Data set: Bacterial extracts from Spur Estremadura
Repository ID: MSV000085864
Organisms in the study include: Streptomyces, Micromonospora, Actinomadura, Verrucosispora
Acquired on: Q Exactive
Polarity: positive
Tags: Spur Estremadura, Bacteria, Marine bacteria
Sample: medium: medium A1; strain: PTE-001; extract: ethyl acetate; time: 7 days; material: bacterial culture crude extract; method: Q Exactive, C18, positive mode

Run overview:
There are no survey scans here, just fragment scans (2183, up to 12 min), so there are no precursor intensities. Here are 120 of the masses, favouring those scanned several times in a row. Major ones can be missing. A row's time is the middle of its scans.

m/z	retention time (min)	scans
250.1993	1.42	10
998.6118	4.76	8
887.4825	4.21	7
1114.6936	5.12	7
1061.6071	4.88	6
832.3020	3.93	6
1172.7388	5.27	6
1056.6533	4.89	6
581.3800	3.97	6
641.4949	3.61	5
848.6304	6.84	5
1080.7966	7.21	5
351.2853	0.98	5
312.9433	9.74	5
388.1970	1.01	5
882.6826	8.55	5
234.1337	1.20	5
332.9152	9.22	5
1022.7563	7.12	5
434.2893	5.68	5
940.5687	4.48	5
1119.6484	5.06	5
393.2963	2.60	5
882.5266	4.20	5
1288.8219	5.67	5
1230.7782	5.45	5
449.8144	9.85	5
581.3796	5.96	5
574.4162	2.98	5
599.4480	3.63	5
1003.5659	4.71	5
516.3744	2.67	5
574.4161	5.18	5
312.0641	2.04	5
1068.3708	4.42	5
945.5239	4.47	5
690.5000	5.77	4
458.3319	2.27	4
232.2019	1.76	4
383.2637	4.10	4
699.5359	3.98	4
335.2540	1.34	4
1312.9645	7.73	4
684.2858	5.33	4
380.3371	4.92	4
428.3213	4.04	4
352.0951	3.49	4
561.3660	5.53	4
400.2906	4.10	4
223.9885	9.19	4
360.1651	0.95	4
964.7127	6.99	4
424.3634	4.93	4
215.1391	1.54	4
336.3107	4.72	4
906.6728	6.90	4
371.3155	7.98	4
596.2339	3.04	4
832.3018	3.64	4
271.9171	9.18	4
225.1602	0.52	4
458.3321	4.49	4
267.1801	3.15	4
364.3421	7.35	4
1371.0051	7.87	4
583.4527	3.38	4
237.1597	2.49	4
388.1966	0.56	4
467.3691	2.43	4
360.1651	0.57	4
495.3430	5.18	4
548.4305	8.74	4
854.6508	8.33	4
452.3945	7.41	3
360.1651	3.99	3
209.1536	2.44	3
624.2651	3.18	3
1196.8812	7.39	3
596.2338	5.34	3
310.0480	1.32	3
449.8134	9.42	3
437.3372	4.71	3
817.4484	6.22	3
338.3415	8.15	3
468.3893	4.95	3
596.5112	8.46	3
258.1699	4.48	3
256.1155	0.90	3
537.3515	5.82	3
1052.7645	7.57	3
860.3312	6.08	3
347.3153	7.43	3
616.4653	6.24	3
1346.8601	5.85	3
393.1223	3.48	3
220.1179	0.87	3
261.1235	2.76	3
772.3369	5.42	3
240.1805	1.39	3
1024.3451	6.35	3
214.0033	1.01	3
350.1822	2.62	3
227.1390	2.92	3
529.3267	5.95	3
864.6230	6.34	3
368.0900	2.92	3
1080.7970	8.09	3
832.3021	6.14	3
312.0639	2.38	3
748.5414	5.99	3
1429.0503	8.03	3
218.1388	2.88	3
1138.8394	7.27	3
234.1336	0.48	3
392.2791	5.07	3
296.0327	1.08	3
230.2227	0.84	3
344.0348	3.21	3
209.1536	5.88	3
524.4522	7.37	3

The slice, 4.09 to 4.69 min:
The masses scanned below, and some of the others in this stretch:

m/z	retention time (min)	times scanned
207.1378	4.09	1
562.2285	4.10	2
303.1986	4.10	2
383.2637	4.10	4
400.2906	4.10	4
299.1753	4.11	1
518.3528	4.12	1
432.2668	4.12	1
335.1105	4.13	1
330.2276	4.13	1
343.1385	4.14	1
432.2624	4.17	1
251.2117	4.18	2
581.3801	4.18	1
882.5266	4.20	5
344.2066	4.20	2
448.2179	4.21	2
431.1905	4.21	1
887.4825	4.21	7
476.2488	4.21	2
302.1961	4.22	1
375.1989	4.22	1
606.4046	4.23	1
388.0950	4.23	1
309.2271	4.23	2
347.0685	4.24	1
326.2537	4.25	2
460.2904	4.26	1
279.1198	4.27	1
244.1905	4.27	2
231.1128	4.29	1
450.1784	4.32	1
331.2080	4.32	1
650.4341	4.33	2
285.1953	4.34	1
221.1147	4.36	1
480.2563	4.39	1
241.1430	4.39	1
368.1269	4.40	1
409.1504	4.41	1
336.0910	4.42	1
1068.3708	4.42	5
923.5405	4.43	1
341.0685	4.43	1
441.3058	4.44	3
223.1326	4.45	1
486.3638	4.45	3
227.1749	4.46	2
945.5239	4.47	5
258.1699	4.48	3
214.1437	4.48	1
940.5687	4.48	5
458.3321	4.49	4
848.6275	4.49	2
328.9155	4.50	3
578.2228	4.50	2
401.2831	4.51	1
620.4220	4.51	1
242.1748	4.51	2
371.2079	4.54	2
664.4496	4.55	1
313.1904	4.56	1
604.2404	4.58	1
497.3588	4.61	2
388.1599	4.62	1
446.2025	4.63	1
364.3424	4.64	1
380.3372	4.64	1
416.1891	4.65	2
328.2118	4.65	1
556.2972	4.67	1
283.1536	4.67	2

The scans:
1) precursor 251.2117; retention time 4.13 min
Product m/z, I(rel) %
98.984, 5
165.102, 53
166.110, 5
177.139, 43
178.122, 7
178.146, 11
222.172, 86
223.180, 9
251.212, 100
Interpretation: Likely formula C15H26N2O ([M+H]+, ion C15H27N2O+). Estimated probability 0.94.
Annotated peaks:
  165.102 C9H13N2O+ loss of C6H14
  177.139 C11H17N2+ loss of C4H10O
  178.122 C11H16NO+ loss of C4H11N
  178.146 C11H18N2+•
  222.172 C13H22N2O+•
  223.180 C13H23N2O+ loss of C2H4
  251.212 C15H27N2O+ (precursor)

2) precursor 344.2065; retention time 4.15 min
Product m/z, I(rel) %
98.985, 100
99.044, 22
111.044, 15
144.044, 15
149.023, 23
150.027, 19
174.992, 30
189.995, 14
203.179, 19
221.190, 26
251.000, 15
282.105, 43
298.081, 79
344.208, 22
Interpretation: Low-mass fragments fit 111.044 C6H7O2+, 99.044 C5H7O2+. No confident formula. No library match.

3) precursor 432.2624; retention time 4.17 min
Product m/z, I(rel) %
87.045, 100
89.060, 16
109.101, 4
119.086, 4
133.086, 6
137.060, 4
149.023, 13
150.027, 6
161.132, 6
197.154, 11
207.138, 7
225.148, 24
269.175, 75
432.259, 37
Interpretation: Low-mass fragments fit 161.132 C12H17+, 133.086 C6H13O3+, 89.060 C4H9O2+, 87.045 C4H7O2+. No confident formula. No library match.

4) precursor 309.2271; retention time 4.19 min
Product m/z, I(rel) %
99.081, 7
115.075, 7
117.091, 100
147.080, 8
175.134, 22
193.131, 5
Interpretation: Likely formula C15H32O6 ([M+H]+, ion C15H33O6+). Estimated probability 0.97. Likely class: Organooxygen compounds.
Annotated peaks:
  99.081 C6H11O+
  115.075 C6H11O2+
  117.091 C6H13O2+
  147.080 C10H11O+
Structure candidates for C15H32O6 [M+H]+, most likely first:
  0.20 PPG (5), CC(O)COC(C)COC(C)COC(C)COC(C)CO
  0.10 OCCCOCCCOCCCOCCCOCCCO
  0.08 CC(O)COCC(C)OC(C)COCC(C)OC(C)CO
  0.05 CC(O)COC(C)COCC(C)OCC(C)OCC(C)O
  0.03 CC(O)COCC(C)OCC(C)OCC(C)OCC(C)O (in silico)
  0.54 something else

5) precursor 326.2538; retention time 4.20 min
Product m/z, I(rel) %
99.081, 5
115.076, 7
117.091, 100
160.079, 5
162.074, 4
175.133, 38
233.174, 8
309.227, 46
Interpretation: Appears at about the same time as scan 4, and together they fit one molecule, C15H32O6, as [M+H]+ there and [M+NH4]+ here. Tentatively PPG (5), CC(O)COC(C)COC(C)COC(C)COC(C)CO or a related isomer (C15H32O6, [M+NH4]+). Estimated probability 0.57. Likely class: Organooxygen compounds.
Annotated peaks:
  99.081 C6H11O+
  115.076 C6H11O2+
  117.091 C6H13O2+
  175.133 C9H19O3+
  233.174 C12H25O4+
  309.227 C15H33O6+ loss of NH3
Structure candidates for C15H32O6 [M+NH4]+, most likely first:
  0.33 PPG (5), CC(O)COC(C)COC(C)COC(C)COC(C)CO
  0.22 OCCCOCCCOCCCOCCCOCCCO
  0.06 CC(O)COCC(C)OCC(C)OCC(C)OCC(C)O (in silico)
  0.04 CC(O)COC(C)COCC(C)OCC(C)OCC(C)O
  0.03 CC(O)COCC(C)OC(C)COCC(C)OC(C)CO
  0.32 something else

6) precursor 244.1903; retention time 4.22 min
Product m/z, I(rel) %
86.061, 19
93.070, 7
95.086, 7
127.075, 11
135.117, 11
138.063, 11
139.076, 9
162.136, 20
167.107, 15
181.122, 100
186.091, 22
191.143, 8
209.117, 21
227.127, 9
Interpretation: Ion formula C13H26NO3+; adduct and structure open. Estimated probability 0.95.
Annotated peaks:
  93.070 C7H9+
  95.086 C7H11+
  127.075 C7H11O2+
  135.117 C10H15+
  167.107 C10H15O2+
  181.122 C11H17O2+
  191.143 C13H19O+ loss of 2 H2O + NH3

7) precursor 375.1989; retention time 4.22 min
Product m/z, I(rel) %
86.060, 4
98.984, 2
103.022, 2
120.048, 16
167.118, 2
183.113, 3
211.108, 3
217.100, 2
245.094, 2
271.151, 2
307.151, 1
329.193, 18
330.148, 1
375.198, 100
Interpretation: Precursor loses CH2O2 to 329.193. Low-mass fragments fit 167.118 C9H15N2O+, 86.060 C4H8NO+. No confident formula. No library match.

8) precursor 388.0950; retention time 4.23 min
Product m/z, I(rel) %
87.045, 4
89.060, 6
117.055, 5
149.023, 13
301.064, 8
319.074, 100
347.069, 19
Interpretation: Low-mass fragments fit 117.055 C5H9O3+. Candidate ion formulas, none certain: C20H19ClNO5+, score 0.15. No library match.

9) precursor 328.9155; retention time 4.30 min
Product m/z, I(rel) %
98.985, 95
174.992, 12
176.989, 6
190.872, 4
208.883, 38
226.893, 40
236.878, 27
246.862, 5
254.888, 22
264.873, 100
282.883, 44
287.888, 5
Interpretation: Likely inorganic or metal-containing ion. Estimated probability 0.80.

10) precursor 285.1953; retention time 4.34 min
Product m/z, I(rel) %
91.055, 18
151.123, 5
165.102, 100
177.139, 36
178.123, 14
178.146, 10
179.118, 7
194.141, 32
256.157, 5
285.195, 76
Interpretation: Low-mass fragments fit 165.102 C9H13N2O+, 151.123 C9H15N2+, 91.055 C7H7+. Candidate ion formulas, none certain: C18H25N2O+, score 0.28. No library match.

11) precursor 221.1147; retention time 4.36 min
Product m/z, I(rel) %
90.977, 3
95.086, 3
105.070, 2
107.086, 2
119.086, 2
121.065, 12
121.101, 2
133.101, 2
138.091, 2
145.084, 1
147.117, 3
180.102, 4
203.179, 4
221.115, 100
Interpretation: Best ion formula, uncertain: C11H18NaO3+. The call may need more than this one scan. Estimated probability 0.72.
Annotated peaks:
  95.086 C7H11+
  105.070 C8H9+
  107.086 C8H11+
  119.086 C9H11+
  121.065 C8H9O+
  121.101 C9H13+
  133.101 C10H13+
  147.117 C11H15+
  221.115 C11H18NaO3+ (precursor)

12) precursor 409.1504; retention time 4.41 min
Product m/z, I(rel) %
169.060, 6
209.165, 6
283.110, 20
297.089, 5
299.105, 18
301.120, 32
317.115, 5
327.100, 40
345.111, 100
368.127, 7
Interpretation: Low-mass fragments fit 169.060 C7H9N2O3+. Candidate ion formulas, none certain: C21H21N4O5+, score 0.41. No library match.

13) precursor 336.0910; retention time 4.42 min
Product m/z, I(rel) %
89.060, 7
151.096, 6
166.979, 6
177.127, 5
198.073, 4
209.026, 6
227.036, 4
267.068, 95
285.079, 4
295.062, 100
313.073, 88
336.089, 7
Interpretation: Low-mass fragments fit 151.096 C6H15O4+, 89.060 C4H9O2+. No confident formula. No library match.

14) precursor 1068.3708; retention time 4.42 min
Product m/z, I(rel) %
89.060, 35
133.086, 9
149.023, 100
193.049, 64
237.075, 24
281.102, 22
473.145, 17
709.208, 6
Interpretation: Likely formula C52H58O23 ([M+NH4]+, ion C52H62NO23+). Estimated probability 0.74.
Annotated peaks:
  89.060 C4H9O2+
  133.086 C6H13O3+
  149.023 C8H5O3+
  193.049 C10H9O4+
  237.075 C12H13O5+
  281.102 C14H17O6+
  473.145 C24H25O10+
Structure candidates for C52H58O23 [M+NH4]+, most likely first:
  0.10 Cochphthester G, O=C(OCCOCCO)c1ccccc1C(=O)OCCOCCOC(=O)c1ccccc1C(=O)OCCOCCOC(=O)c1ccccc1C(=O)OCCOCCOC(=O)c1ccccc1C(=O)OCCOCCO
  0.04 O=C(OCCO)c1ccccc1C(=O)OCCOCCOC(=O)c1ccccc1C(=O)OCCOCCOC(=O)c1ccccc1C(=O)OCCOCCOC(=O)c1ccccc1C(=O)OCCOCCOCCO (in silico)
  0.86 something else

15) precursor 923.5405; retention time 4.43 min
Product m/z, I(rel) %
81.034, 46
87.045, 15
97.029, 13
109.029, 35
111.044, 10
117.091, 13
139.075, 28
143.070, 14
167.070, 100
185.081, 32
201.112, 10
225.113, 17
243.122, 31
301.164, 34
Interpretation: Low-mass fragments fit 143.070 C7H11O3+, 139.075 C8H11O2+, 117.091 C6H13O2+, 111.044 C6H7O2+, 109.029 C6H5O2+, 97.029 C5H5O2+, 87.045 C4H7O2+, 81.034 C5H5O+. No confident formula. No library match.

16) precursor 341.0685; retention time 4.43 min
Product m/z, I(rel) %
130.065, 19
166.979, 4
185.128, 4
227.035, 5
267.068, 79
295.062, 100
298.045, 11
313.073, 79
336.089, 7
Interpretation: Best ion formula, uncertain: C18H14ClN2O3+. Estimated probability 0.69.
Annotated peaks:
  130.065 C9H8N+
  267.068 C16H12ClN2+ loss of C2H2O3
  295.062 C17H12ClN2O+ loss of CH2O2
  313.073 C17H14ClN2O2+ loss of CO

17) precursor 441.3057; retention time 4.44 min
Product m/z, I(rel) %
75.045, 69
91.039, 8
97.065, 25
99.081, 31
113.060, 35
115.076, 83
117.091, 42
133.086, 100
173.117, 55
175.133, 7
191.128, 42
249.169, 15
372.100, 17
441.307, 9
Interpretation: Likely formula C21H44O9 ([M+H]+, ion C21H45O9+). Estimated probability 0.98. Likely class: Organooxygen compounds.
Annotated peaks:
  75.045 C3H7O2+
  91.039 C3H7O3+
  97.065 C6H9O+
  99.081 C6H11O+
  113.060 C6H9O2+
  115.076 C6H11O2+
  117.091 C6H13O2+
  133.086 C6H13O3+
  173.117 C9H17O3+
  175.133 C9H19O3+
  191.128 C9H19O4+
  249.169 C12H25O5+
  441.307 C21H45O9+ (precursor)

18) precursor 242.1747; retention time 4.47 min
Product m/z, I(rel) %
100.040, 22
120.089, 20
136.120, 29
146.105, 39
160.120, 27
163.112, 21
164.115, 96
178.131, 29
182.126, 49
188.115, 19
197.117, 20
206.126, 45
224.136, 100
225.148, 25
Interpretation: Precursor loses NH3 to 225.148, C2H7N to 197.117. Low-mass fragments fit 100.040 C4H6NO2+. No confident formula. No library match.

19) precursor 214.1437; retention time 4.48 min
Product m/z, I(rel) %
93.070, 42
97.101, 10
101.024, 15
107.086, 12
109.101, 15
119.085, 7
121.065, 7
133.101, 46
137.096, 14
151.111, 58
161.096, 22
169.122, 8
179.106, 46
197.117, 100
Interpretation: Likely formula C11H16O3 ([M+NH4]+, ion C11H20NO3+). Estimated probability 0.96.
Annotated peaks:
  93.070 C7H9+
  97.101 C7H13+
  101.024 C4H5O3+
  107.086 C8H11+
  109.101 C8H13+
  119.085 C9H11+
  121.065 C8H9O+
  133.101 C10H13+
  137.096 C9H13O+ loss of C2H7NO2
  151.111 C10H15O+ loss of CH5NO2
  161.096 C11H13O+ loss of 2 H2O + NH3
  169.122 C10H17O2+ loss of CH3NO
  179.106 C11H15O2+ loss of H2O + NH3
  197.117 C11H17O3+ loss of NH3

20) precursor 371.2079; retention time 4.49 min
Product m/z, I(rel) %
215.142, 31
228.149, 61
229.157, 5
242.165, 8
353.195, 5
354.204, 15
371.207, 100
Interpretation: C20H27N4O3+ fits the precursor's mass; [M+H]+ of C20H26N4O3. Structure not assigned.
Annotated peaks:
  215.142 C13H17N3+•
  228.149 C14H18N3+
  242.165 C15H20N3+
  354.204 C20H26N4O2+•
  371.207 C20H27N4O3+ (precursor)

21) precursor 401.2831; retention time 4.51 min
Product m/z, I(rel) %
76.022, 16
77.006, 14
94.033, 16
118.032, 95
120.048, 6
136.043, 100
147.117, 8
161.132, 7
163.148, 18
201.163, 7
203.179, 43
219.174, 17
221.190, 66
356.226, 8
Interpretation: Low-mass fragments fit 163.148 C12H19+, 161.132 C12H17+, 147.117 C11H15+. Candidate ion formulas, none certain: C21H41N2O3S+, score 0.50. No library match.

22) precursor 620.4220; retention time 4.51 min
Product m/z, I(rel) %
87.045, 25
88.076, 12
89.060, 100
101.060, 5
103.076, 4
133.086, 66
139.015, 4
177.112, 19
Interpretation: Likely formula C28H58O13 ([M+NH4]+, ion C28H62NO13+). Estimated probability 0.94. Likely class: Organooxygen compounds.
Annotated peaks:
  87.045 C4H7O2+
  89.060 C4H9O2+
  101.060 C5H9O2+
  103.076 C5H11O2+
  133.086 C6H13O3+
  177.112 C8H17O4+

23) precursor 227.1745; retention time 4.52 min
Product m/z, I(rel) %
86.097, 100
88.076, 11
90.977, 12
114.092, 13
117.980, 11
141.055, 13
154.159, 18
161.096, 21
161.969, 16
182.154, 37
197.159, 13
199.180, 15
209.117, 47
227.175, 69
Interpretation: Best ion formula, uncertain: C12H23N2O2+. A better scan would help confirm this. Estimated probability 0.72.
Annotated peaks:
  86.097 C5H12N+
  88.076 C4H10NO+
  114.092 C6H12NO+
  154.159 C10H20N+ loss of C2H3NO2
  182.154 C11H20NO+ loss of CH3NO
  199.180 C11H23N2O+ loss of CO
  227.175 C12H23N2O2+ (precursor)

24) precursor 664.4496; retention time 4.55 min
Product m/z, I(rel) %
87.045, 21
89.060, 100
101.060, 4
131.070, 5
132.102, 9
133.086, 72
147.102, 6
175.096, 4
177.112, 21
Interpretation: Likely formula C30H62O14 ([M+NH4]+, ion C30H66NO14+). Estimated probability 0.96. Likely class: Organooxygen compounds.
Annotated peaks:
  87.045 C4H7O2+
  89.060 C4H9O2+
  101.060 C5H9O2+
  131.070 C6H11O3+
  133.086 C6H13O3+
  147.102 C7H15O3+
  175.096 C8H15O4+
  177.112 C8H17O4+

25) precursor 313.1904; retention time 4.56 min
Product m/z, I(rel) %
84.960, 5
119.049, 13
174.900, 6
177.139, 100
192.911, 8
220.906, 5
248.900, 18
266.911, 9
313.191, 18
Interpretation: Candidate ion formulas, none certain: C19H25N2O2+, score 0.48. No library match.

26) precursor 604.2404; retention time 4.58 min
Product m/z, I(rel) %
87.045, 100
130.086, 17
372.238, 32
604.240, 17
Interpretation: Low-mass fragments fit 130.086 C6H12NO2+, 87.045 C4H7O2+. Candidate ion formulas, none certain: C30H38NO12+, score 0.17. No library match.

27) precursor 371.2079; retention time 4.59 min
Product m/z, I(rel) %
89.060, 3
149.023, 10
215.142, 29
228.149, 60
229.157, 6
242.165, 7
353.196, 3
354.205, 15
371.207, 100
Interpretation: Precursor loses C5H7NO3 to 242.165. Candidate ion formulas, none certain: C20H27N4O3+, score 0.90. The first would be C20H26N4O3 as [M+H]+. If C20H27N4O3+: assigned ions: 353.196 C20H25N4O2+, 242.165 C15H20N3+, 228.149 C14H18N3+, 149.023 C8H5O3+. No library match.

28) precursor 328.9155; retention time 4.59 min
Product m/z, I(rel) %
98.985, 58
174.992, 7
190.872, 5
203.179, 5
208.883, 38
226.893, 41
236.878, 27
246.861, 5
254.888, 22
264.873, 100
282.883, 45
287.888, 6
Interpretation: Likely inorganic or metal-containing ion. Estimated probability 0.80.

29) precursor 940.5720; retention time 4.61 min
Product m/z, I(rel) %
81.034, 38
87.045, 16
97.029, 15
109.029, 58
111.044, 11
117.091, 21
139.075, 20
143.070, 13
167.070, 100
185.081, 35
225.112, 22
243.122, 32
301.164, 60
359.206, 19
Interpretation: Low-mass fragments fit 143.070 C7H11O3+, 139.075 C8H11O2+, 117.091 C6H13O2+, 111.044 C6H7O2+, 109.029 C6H5O2+, 97.029 C5H5O2+, 87.045 C4H7O2+. No confident formula. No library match.

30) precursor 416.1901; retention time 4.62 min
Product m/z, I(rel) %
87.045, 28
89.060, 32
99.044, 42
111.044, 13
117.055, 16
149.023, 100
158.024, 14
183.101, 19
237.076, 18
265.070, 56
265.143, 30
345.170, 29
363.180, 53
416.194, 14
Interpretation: Low-mass fragments fit 117.055 C5H9O3+, 111.044 C6H7O2+, 99.044 C5H7O2+, 89.060 C4H9O2+. No confident formula. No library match.

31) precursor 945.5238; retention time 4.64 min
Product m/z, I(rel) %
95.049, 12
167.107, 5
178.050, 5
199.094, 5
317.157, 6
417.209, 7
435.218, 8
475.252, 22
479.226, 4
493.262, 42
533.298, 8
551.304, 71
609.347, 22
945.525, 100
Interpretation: Low-mass fragments fit 167.107 C10H15O2+, 95.049 C6H7O+. No confident formula. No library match.

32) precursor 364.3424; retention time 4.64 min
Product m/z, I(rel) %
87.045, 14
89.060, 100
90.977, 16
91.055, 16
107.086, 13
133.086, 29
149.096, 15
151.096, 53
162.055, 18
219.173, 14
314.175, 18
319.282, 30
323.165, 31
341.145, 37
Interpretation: Best ion formula, uncertain: C20H46NO4+. Estimated probability 0.53.
Annotated peaks:
  87.045 C4H7O2+
  91.055 C7H7+
  107.086 C8H11+
  151.096 C6H15O4+
Structure candidates for C20H42O4 [M+NH4]+, most likely first:
  0.46 2-[2-(2-tetradecoxyethoxy)ethoxy]ethanol, CCCCCCCCCCCCCCOCCOCCOCCO
  0.54 something else

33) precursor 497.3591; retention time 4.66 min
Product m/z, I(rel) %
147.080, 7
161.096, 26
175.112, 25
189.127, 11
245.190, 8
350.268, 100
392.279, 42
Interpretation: Likely formula C27H48N2O6 ([M+H]+, ion C27H49N2O6+). Estimated probability 0.72.
Annotated peaks:
  147.080 C10H11O+
  161.096 C11H13O+
  175.112 C12H15O+
  189.127 C13H17O+
  245.190 C17H25O+
  350.268 C21H36NO3+
  392.279 C23H38NO4+
Structure candidates for C27H48N2O6 [M+H]+, most likely first:
  0.19 CCCCCCCCCc1cc(CN(CCO)CCO)c(O)c(CN(CCO)CCOC(C)=O)c1 (in silico)
  0.81 something else

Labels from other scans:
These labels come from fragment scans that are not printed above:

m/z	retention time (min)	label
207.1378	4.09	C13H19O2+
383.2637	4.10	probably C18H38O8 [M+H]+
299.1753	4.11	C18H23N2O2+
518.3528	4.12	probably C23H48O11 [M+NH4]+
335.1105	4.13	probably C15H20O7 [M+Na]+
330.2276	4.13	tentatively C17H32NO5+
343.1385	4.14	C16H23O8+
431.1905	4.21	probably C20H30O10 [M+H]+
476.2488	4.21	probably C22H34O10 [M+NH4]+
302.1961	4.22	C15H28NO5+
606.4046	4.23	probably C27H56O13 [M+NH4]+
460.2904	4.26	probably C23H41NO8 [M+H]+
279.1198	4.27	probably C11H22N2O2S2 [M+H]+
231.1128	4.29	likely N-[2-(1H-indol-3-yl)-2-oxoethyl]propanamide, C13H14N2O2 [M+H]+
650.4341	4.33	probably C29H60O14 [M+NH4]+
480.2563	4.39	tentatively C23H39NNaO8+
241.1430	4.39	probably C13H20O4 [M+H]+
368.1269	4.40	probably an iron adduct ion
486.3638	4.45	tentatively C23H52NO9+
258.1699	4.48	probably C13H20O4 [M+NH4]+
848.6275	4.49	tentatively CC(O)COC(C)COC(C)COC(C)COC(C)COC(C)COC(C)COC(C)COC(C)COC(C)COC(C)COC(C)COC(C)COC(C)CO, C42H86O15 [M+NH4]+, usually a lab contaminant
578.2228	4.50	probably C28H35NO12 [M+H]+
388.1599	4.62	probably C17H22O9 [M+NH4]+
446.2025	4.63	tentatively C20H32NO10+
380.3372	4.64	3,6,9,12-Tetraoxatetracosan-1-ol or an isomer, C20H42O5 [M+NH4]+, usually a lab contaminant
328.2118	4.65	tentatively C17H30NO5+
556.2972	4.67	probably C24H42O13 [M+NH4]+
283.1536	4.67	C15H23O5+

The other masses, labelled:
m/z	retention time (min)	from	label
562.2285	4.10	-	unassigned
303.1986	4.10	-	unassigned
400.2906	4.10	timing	probably [M+NH4]+ of the molecule that gives 383.2637 (C18H38O8)
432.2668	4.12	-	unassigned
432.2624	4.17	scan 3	unassigned
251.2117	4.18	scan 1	probably C15H26N2O [M+H]+
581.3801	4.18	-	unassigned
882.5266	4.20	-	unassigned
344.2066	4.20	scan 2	unassigned
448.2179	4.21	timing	probably [M+NH4]+ of the molecule that gives 431.1905 (C20H30O10)
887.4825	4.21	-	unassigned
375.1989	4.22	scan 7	unassigned
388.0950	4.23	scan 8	unassigned
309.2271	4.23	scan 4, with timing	probably [M+H]+ of the molecule that gives 326.2537 (tentatively PPG (5) or an isomer), usually a lab contaminant
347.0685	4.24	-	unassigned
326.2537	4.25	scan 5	tentatively PPG (5) or an isomer, C15H32O6 [M+NH4]+, usually a lab contaminant
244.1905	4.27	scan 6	C13H26NO3+
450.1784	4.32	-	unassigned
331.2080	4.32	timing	probably [M+Na]+ of the molecule that gives 326.2537 (tentatively PPG (5) or an isomer), usually a lab contaminant
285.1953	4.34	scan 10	unassigned
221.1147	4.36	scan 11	tentatively C11H18NaO3+
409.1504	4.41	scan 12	unassigned
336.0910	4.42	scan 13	unassigned
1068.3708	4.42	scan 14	probably C52H58O23 [M+NH4]+
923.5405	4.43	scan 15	unassigned
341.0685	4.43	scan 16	tentatively C18H14ClN2O3+
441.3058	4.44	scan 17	probably C21H44O9 [M+H]+
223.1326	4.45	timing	probably [M+H-H2O]+ of the molecule that gives 241.1430 (C13H20O4)
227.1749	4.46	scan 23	tentatively C12H23N2O2+
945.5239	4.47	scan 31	unassigned
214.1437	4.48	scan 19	probably C11H16O3 [M+NH4]+
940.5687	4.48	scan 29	unassigned
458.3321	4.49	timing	probably [M+NH4]+ of the molecule that gives 441.3058 (C21H44O9)
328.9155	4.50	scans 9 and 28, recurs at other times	probably an inorganic or metal-containing ion (perhaps background, or a peak's tail)
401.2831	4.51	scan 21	unassigned
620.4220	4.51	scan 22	probably C28H58O13 [M+NH4]+
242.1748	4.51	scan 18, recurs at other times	unassigned (perhaps background, or a peak's tail)
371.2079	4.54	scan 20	probably C20H26N4O3 [M+H]+
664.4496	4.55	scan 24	probably C30H62O14 [M+NH4]+
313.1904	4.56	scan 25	unassigned
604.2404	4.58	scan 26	unassigned
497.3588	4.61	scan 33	probably C27H48N2O6 [M+H]+
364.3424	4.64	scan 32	tentatively C20H46NO4+
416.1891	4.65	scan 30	unassigned

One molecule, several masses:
- At 4.10 min, 2 masses probably come from one molecule, C18H38O8: 383.2637 [M+H]+ and 400.2906 [M+NH4]+.
- At 4.21 min, 2 masses probably come from one molecule, C20H30O10: 431.1905 [M+H]+ and 448.2179 [M+NH4]+.
- At 4.25 min, 3 masses probably come from one molecule, tentatively PPG (5) or an isomer (C15H32O6), usually a lab contaminant: 326.2537 [M+NH4]+, 309.2271 [M+H]+ and 331.2080 [M+Na]+.
- At 4.39 min, 2 masses probably come from one molecule, C13H20O4: 241.1430 [M+H]+ and 223.1326 [M+H-H2O]+.
- At 4.44 min, 2 masses probably come from one molecule, C21H44O9: 441.3058 [M+H]+ and 458.3321 [M+NH4]+.